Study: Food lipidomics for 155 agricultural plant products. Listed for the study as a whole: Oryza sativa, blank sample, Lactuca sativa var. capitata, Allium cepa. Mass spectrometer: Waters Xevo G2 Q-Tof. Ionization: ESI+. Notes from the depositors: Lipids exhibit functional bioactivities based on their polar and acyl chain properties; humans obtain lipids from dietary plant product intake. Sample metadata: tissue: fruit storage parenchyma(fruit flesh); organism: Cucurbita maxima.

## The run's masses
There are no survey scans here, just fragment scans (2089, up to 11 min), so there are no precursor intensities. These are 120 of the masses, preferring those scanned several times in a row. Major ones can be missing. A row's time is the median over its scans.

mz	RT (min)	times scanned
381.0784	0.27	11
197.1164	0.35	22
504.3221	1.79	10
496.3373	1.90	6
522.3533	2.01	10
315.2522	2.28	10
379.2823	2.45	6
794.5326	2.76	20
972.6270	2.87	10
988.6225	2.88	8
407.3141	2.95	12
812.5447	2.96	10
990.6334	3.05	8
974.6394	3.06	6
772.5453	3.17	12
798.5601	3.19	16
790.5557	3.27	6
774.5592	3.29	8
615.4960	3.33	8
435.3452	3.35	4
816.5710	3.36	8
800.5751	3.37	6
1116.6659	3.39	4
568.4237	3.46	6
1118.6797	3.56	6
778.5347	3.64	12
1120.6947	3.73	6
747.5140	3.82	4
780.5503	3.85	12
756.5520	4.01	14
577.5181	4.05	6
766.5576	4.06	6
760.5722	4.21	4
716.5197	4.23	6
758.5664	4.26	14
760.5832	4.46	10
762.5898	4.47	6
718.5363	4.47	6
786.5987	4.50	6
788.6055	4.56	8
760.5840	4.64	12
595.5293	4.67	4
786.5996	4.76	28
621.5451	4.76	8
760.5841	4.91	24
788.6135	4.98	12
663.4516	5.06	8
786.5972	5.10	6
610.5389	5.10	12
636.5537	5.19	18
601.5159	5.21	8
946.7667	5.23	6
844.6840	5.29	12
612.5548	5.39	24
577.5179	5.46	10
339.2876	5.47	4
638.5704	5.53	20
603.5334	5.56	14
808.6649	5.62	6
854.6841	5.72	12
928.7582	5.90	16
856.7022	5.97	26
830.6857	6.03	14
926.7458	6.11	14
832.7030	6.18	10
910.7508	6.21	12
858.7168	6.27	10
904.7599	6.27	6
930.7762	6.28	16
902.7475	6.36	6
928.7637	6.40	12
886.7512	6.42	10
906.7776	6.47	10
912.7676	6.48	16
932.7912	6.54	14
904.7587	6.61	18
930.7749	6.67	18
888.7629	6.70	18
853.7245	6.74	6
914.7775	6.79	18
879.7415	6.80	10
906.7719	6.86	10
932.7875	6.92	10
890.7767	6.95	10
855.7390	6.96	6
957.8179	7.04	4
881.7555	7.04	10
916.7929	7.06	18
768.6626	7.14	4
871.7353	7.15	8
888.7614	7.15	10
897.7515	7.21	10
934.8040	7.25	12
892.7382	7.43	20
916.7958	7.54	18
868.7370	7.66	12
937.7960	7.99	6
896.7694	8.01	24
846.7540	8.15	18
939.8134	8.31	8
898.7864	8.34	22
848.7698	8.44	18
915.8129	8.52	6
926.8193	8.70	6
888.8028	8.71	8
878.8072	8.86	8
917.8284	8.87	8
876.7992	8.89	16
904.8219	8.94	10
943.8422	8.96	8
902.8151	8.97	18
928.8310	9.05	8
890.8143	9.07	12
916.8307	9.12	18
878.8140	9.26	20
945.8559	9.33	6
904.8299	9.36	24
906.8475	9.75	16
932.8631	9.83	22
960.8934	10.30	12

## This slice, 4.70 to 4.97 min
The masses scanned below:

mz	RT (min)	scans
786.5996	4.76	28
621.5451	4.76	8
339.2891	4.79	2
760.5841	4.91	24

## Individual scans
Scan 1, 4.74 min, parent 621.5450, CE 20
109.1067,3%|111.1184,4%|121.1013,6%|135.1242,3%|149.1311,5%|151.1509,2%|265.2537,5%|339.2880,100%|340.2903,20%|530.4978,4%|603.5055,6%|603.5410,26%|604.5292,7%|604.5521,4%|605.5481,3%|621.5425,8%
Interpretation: Ion formula probably C39H73O5+.
Annotated peaks: 621.5425 precursor | 339.2880 C21H39O3+ | 265.2537 C18H33O+ | 121.1013 C9H13+

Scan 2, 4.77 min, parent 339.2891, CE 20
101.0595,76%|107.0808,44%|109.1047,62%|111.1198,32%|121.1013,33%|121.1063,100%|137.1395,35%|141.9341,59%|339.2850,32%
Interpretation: Ion formula probably C21H39O3+. May be an in-source fragment. Some main peaks are unassigned, so the spectrum may be mixed.

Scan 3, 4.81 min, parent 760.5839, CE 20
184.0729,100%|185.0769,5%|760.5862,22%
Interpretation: Ion C42H83NO8P+, likely [M+H]+ of C42H82NO8P; structure open. Class: Glycerophospholipids.
Annotated peaks: 760.5862 precursor | 184.0729 C5H15NO4P+

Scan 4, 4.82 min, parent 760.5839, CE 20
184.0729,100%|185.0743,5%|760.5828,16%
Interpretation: Ion C42H83NO8P+, likely [M+H]+ of C42H82NO8P; structure open. Class: Glycerophospholipids.
Annotated peaks: 760.5828 precursor | 184.0729 C5H15NO4P+

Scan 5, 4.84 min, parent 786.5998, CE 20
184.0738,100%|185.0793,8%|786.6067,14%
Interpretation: The ion is C44H85NO8P+. Class: Glycerophospholipids.
Annotated peaks: 786.6067 precursor | 184.0738 C5H15NO4P+

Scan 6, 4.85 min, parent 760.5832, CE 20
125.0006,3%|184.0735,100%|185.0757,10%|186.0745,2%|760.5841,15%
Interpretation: phosphatidylcholine; PC 34:1; C42H82NO8P; [M+H]+. Sum composition; the individual chains are not resolved.
Annotated peaks: 760.5841 precursor | 184.0735 C5H15NO4P+

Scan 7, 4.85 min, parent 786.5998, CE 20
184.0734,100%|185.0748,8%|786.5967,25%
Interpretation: Lipid: PC 36:2 (C44H84NO8P, [M+H]+). Only the total of carbons and double bonds is known.
Annotated peaks: 786.5967 precursor | 184.0734 C5H15NO4P+

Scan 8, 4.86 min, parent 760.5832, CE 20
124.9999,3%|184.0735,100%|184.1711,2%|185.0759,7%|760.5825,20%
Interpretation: [M+H]+ of PC 34:1, C42H82NO8P (rule-based lipid annotation).
Annotated peaks: 760.5825 precursor | 184.0735 C5H15NO4P+

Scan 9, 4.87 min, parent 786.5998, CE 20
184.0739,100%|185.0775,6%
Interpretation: [M+H]+ of PC 36:2, C44H84NO8P (rule-based lipid annotation). Sum composition; the individual chains are not resolved.
Annotated peaks: 184.0739 C5H15NO4P+

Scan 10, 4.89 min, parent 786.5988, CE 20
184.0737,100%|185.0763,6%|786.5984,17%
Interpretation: The ion is C44H85NO8P+. Class: Glycerophospholipids.
Annotated peaks: 786.5984 precursor | 184.0737 C5H15NO4P+

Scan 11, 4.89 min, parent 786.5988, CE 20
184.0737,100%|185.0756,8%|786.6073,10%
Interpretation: The ion is C44H85NO8P+. Class: Glycerophospholipids.
Annotated peaks: 786.6073 precursor | 184.0737 C5H15NO4P+

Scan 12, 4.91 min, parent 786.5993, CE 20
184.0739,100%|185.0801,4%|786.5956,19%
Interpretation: The ion is C44H85NO8P+. Class: Glycerophospholipids.
Annotated peaks: 786.5956 precursor | 184.0739 C5H15NO4P+

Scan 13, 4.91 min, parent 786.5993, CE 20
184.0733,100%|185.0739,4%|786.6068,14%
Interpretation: The ion is C44H85NO8P+. Class: Glycerophospholipids.
Annotated peaks: 786.6068 precursor | 184.0733 C5H15NO4P+

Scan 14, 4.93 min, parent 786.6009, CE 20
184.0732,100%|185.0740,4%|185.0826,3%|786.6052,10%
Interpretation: Lipid: PC 36:2 (C44H84NO8P, [M+H]+).
Annotated peaks: 786.6052 precursor | 184.0732 C5H15NO4P+

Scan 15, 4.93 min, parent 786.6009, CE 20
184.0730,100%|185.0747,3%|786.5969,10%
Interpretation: The ion is C44H85NO8P+. Class: Glycerophospholipids.
Annotated peaks: 786.5969 precursor | 184.0730 C5H15NO4P+

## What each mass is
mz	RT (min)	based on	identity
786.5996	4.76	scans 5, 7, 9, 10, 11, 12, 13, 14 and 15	PC 36:2, C44H84NO8P [M+H]+
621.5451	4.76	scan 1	tentatively C39H73O5+
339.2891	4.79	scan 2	tentatively C21H39O3+ (the spectrum may be mixed)
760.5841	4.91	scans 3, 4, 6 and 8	PC 34:1, C42H82NO8P [M+H]+